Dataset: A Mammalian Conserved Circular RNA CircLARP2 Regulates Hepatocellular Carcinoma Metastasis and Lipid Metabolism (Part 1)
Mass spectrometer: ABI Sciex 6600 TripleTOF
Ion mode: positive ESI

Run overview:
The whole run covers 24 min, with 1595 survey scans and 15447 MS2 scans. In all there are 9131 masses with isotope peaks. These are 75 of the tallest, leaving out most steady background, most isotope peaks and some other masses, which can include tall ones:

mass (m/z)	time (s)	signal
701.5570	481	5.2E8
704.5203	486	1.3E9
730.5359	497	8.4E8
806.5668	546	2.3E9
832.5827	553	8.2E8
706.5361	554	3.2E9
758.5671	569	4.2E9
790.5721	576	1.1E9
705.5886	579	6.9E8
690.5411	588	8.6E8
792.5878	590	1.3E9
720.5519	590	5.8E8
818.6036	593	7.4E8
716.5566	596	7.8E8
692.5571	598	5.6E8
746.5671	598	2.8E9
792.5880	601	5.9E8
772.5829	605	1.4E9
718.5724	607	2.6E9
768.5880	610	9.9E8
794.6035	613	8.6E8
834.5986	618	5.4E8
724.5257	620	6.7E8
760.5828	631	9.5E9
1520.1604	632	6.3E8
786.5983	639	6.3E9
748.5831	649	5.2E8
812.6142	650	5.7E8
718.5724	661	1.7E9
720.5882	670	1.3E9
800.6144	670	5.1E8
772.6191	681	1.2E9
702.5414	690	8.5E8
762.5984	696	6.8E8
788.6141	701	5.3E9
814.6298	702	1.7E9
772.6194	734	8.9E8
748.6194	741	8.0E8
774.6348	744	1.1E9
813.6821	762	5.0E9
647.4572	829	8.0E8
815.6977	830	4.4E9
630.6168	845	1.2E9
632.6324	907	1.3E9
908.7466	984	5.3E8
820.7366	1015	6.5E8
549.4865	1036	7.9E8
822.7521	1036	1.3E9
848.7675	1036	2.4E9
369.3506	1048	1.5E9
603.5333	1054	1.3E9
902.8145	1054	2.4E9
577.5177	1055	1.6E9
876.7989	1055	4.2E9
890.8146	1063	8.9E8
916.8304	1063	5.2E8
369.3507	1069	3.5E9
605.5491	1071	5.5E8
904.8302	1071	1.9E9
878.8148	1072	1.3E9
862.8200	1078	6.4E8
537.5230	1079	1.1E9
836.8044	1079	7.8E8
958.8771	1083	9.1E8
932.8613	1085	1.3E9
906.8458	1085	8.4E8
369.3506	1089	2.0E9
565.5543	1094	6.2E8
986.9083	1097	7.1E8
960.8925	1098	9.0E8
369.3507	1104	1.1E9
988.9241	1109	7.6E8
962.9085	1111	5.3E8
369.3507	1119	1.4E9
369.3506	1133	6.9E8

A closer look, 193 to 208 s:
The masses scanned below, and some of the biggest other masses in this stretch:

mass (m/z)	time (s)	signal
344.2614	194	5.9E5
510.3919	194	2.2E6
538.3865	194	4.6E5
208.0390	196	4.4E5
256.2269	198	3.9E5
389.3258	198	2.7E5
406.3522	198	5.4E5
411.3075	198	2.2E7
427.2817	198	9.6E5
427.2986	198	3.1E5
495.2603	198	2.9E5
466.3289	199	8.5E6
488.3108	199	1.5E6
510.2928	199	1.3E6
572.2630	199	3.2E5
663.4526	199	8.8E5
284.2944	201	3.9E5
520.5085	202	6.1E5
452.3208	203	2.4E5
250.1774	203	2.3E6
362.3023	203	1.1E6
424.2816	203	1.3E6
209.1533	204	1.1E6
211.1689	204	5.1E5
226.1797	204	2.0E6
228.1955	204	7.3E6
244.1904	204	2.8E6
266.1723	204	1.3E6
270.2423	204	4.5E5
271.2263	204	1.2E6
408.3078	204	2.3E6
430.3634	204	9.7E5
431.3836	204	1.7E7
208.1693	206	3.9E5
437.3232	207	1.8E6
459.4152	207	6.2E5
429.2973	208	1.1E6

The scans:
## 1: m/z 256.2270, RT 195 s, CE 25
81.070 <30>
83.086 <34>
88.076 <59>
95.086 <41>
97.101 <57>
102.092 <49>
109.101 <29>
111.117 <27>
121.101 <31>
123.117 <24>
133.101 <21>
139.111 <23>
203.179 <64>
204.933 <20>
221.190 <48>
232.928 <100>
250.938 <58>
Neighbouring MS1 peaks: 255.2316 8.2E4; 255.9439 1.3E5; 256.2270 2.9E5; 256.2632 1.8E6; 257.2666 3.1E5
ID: Composition C15H30NO2+; not identified further. The spectrum may be mixed.
Fragment ions: 221.190 = C15H25O+ (H2O + NH3 lost); 203.179 = C15H23+ (2 H2O + NH3 lost); 139.111 = C9H15O+; 133.101 = C10H13+; 123.117 = C9H15+; 121.101 = C9H13+; 111.117 = C8H15+; 109.101 = C8H13+; 97.101 = C7H13+; 95.086 = C7H11+; 83.086 = C6H11+; 81.070 = C6H9+

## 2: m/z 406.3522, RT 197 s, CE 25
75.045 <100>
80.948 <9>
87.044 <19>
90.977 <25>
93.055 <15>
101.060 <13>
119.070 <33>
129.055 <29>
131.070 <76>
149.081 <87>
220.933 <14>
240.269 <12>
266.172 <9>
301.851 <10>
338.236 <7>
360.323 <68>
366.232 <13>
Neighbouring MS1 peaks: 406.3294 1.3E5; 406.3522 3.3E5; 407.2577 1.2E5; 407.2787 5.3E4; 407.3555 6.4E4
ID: Best formula C22H44O5 as [M+NH4]+; not identified further.
Fragment ions: 240.269 = C16H34N+; 149.081 = C6H13O4+; 131.070 = C6H11O3+; 129.055 = C6H9O3+; 119.070 = C5H11O3+; 101.060 = C5H9O2+; 93.055 = C3H9O3+; 87.044 = C4H7O2+; 75.045 = C3H7O2+

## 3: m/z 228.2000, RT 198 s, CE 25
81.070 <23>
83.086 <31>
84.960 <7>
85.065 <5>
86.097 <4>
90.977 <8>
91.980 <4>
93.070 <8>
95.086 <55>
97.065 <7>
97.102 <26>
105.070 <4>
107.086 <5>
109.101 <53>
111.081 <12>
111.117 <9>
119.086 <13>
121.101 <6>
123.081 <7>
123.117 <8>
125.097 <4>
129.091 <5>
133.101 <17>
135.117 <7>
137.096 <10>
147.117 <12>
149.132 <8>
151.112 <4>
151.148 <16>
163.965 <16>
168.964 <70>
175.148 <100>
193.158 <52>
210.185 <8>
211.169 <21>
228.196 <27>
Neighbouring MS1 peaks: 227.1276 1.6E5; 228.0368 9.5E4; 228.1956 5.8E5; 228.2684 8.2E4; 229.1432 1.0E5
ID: No formula scored well. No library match.

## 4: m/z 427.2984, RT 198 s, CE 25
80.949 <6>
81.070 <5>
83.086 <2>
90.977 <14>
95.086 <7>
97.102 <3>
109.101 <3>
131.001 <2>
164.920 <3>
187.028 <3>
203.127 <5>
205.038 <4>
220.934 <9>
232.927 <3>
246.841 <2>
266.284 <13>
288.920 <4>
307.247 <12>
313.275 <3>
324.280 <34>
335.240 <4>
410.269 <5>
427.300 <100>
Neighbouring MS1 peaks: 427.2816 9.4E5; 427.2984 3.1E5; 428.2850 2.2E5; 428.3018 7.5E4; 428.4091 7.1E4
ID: By mass alone: 109.101 C8H13+, 97.102 C7H13+, 95.086 C7H11+, 81.070 C6H9+. No formula scored well. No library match. The spectrum may be mixed.

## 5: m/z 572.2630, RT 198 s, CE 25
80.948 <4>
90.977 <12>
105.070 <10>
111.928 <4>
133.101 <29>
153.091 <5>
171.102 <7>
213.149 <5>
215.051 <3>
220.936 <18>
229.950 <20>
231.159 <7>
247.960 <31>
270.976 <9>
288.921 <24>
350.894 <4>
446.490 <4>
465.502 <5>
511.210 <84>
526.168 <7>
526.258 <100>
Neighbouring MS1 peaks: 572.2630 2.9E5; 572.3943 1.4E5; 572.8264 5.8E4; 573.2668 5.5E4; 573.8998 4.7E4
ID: Mass differences fit CH2O2 to 526.258. By mass alone: 171.102 C9H15O3+, 133.101 C10H13+, 105.070 C8H9+. No formula scored well. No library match.

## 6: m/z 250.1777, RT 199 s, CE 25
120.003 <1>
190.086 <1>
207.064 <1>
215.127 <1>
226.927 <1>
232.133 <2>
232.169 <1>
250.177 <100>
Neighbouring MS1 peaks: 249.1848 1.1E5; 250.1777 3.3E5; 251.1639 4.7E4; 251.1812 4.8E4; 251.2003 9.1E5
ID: Ion formula probably C13H25NNaO2+. Another ion of the same compound would help confirm this.

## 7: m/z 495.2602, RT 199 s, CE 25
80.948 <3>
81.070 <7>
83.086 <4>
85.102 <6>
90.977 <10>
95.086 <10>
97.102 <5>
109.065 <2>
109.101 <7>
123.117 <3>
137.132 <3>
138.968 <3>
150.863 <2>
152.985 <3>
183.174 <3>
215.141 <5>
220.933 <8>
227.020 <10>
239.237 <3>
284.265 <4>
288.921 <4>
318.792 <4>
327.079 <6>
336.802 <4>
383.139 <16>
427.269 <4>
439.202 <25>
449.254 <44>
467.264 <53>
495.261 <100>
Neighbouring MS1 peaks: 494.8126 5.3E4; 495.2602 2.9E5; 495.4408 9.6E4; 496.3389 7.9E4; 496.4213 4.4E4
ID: By mass alone: 123.117 C9H15+, 109.101 C8H13+, 97.102 C7H13+, 95.086 C7H11+, 85.102 C6H13+, 83.086 C6H11+, 81.070 C6H9+. No formula scored well. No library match.

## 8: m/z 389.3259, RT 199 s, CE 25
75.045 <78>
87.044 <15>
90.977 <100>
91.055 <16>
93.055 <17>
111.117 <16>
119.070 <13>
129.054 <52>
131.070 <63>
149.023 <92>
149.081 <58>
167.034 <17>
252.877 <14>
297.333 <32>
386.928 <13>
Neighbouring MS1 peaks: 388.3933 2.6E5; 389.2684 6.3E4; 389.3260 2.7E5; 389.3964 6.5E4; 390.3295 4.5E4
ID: Appears at about the same time as scan 2, and the two masses fit one molecule, C22H44O5, as [M+NH4]+ there and [M+H]+ here. Without that clue: By mass alone: 149.081 C6H13O4+, 131.070 C6H11O3+, 129.054 C6H9O3+, 119.070 C5H11O3+, 111.117 C8H15+, 93.055 C3H9O3+, 91.055 C7H7+, 87.044 C4H7O2+. Commonly read as 91.055 (benzyl or tropylium), though other structures fit. No formula scored well. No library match.

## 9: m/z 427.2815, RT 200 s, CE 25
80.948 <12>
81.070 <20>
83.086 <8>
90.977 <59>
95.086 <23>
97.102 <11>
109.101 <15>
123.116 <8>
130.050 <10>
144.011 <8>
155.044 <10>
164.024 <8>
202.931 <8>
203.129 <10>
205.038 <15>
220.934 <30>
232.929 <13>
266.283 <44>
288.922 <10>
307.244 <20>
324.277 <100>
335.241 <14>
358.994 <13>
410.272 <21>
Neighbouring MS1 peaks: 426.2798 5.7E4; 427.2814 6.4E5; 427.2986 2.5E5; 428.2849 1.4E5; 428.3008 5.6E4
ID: Elutes with scan 2, and the two masses fit one molecule, C22H44O5, as [M+NH4]+ there and [M+K]+ here. From this scan alone: By mass alone: 130.050 C5H8NO3+, 109.101 C8H13+, 95.086 C7H11+, 83.086 C6H11+, 81.070 C6H9+. No formula scored well. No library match.

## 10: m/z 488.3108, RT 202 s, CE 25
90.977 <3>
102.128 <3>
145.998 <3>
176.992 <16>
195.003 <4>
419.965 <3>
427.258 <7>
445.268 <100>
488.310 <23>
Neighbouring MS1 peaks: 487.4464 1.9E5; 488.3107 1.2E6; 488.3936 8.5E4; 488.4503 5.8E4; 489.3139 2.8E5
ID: Likely the lipid LPE O-18:1 (C23H48NO6P, [M+Na]+).
Fragment ions: 488.310 = C23H48NNaO6P+ (precursor); 445.268 = C21H43NaO6P+ (C2H5N lost); 427.258 = C21H41NaO5P+ (C2H7NO lost); 176.992 = C3H7NaO5P+

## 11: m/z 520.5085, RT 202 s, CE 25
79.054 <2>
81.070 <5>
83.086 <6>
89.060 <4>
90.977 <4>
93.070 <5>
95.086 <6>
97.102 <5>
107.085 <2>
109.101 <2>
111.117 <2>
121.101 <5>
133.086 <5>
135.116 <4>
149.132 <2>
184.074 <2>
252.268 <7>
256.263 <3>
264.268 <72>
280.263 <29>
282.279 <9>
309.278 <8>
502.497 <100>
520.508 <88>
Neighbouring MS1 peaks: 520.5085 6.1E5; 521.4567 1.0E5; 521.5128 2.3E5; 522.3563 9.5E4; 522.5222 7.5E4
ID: The fragments point to ceramide: Cer 18:1;O2/16:0, C34H67NO3, [M+H-H2O]+. Double-bond positions are not determined.
Fragment ions: 520.508 = C34H66NO2+ (precursor); 502.497 = C34H64NO+ (H2O lost); 282.279 = C18H36NO+; 280.263 = C18H34NO+; 264.268 = C18H34N+; 252.268 = C17H34N+; 121.101 = C9H13+; 97.102 = C7H13+; 95.086 = C7H11+; 93.070 = C7H9+; 83.086 = C6H11+; 81.070 = C6H9+

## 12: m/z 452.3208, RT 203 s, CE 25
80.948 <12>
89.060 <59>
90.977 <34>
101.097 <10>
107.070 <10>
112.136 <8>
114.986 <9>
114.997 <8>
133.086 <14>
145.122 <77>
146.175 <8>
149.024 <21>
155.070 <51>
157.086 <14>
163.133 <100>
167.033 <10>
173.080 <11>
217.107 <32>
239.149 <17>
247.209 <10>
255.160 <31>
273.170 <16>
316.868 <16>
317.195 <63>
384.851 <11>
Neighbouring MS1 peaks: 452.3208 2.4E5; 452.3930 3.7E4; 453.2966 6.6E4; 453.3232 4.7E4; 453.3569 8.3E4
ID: Likely Bis[2-(2-butoxyethoxy)ethyl] hexandioate, CCCCOCCOCCOC(=O)CCCCC(=O)OCCOCCOCCCC or a close isomer (C22H42O8, [M+NH4]+).
Fragment ions: 239.149 = C10H23O6+; 217.107 = C10H17O5+; 173.080 = C8H13O4+; 163.133 = C8H19O3+; 157.086 = C8H13O3+; 155.070 = C8H11O3+; 149.024 = C8H5O3+; 145.122 = C8H17O2+; 133.086 = C6H13O3+; 107.070 = C4H11O3+; 101.097 = C6H13O+; 89.060 = C4H9O2+
Ranked candidates for C22H42O8 [M+NH4]+: Bis[2-(2-butoxyethoxy)ethyl] hexandioate, CCCCOCCOCCOC(=O)CCCCC(=O)OCCOCCOCCCC, p=33%; bis[2-(2-butoxyethoxy)ethyl] 2-propylpropanedioate, CCCCOCCOCCOC(=O)C(CCC)C(=O)OCCOCCOCCCC, p=4%; bis[2-[2-(2-methylpropoxy)ethoxy]ethyl] hexanedioate, CC(C)COCCOCCOC(=O)CCCCC(=O)OCCOCCOCC(C)C, p=4%; bis[2-(2-butoxyethoxy)ethyl] 3-methylpentanedioate, CCCCOCCOCCOC(=O)CC(C)CC(=O)OCCOCCOCCCC, p=3%; something else, p=56%

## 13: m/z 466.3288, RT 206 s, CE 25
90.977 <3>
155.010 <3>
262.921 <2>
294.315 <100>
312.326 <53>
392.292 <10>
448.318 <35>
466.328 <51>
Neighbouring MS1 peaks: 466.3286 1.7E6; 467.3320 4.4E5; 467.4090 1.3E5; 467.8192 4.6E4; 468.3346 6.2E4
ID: Elutes with scan 10, and the two masses fit one molecule, C23H48NO6P, as [M+Na]+ there and [M+H]+ here. So this ion is probably C23H49NO6P+.
Fragment ions: 466.328 = C23H49NO6P+ (precursor); 448.318 = C23H47NO5P+ (H2O lost); 392.292 = C20H43NO4P+ (C3H6O2 lost); 312.326 = C20H42NO+; 294.315 = C20H40N+

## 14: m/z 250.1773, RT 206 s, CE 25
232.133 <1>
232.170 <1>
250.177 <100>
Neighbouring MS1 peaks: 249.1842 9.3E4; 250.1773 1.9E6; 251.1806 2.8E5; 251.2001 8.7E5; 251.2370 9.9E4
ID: Composition C13H25NNaO2+; not identified further. Another ion of the same compound would help confirm this.

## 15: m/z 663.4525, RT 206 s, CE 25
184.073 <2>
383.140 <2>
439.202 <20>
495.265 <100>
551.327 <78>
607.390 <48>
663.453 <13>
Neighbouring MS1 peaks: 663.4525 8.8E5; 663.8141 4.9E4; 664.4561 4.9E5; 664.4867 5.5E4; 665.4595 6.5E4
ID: Neutral formula C42H63O4P ([M+H]+); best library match Tris(2,4-di-tert-butylphenyl)phosphate, SMILES CC(C)(C)c1ccc(OP(=O)(Oc2ccc(C(C)(C)C)cc2C(C)(C)C)Oc2ccc(C(C)(C)C)cc2C(C)(C)C)c(C(C)(C)C)c1. Belongs to Organic acids and derivatives / Organic phosphoric acids and derivatives.
Fragment ions: 663.453 = C42H64O4P+ (precursor); 607.390 = C38H56O4P+ (C4H8 lost); 551.327 = C34H48O4P+; 495.265 = C30H40O4P+; 439.202 = C26H32O4P+; 383.140 = C22H24O4P+

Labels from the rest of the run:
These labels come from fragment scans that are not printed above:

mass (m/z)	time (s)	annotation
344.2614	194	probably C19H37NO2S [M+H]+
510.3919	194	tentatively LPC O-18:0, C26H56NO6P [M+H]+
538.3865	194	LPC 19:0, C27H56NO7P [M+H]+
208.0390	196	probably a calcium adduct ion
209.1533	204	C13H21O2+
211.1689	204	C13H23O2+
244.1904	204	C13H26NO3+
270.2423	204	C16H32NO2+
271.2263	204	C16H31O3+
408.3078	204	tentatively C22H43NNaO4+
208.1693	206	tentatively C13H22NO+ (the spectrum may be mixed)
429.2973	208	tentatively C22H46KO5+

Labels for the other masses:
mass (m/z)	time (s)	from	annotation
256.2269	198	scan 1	C15H30NO2+ (the spectrum may be mixed)
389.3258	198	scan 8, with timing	probably [M+H]+ of the molecule that gives 406.3522 (C22H44O5)
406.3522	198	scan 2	probably C22H44O5 [M+NH4]+
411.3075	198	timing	probably [M+Na]+ of the molecule that gives 406.3522 (C22H44O5)
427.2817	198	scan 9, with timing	probably [M+K]+ of the molecule that gives 406.3522 (C22H44O5)
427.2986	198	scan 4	not assigned
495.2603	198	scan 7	not assigned
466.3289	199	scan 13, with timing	probably [M+H]+ of the molecule that gives 488.3108 (likely LPE O-18:1)
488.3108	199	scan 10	likely LPE O-18:1, C23H48NO6P [M+Na]+
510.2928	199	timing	probably [M+2Na-H]+ of the molecule that gives 488.3108 (likely LPE O-18:1)
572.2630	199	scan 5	not assigned
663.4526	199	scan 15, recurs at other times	putatively Tris(2,4-di-tert-butylphenyl)phosphate, C42H63O4P [M+H]+, usually a lab contaminant (perhaps background, or a peak's tail)
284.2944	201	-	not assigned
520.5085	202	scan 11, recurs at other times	Cer 18:1;O2/16:0, C34H67NO3 [M+H-H2O]+ (perhaps background, or a peak's tail)
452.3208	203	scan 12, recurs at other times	likely Bis[2-(2-butoxyethoxy)ethyl] hexandioate or an isomer, C22H42O8 [M+NH4]+, usually a lab contaminant (perhaps background, or a peak's tail)
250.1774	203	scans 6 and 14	tentatively C13H25NNaO2+
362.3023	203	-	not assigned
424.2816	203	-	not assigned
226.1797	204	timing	probably [M+H-H2O]+ of the molecule that gives 244.1904 (C13H25NO3)
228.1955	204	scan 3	not assigned
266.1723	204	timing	probably [M+Na]+ of the molecule that gives 244.1904 (C13H25NO3)
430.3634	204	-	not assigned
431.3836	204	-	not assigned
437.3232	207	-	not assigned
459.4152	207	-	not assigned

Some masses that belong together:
- At 198 s, 4 masses probably come from one molecule, C22H44O5: 406.3522 [M+NH4]+, 389.3258 [M+H]+, 411.3075 [M+Na]+ and 427.2817 [M+K]+.
- At 199 s, 3 masses probably come from one molecule, likely LPE O-18:1 (C23H48NO6P): 488.3108 [M+Na]+, 466.3289 [M+H]+ and 510.2928 [M+2Na-H]+.
- At 204 s, 3 masses probably come from one molecule, C13H25NO3: 244.1904 [M+H]+, 266.1723 [M+Na]+ and 226.1797 [M+H-H2O]+.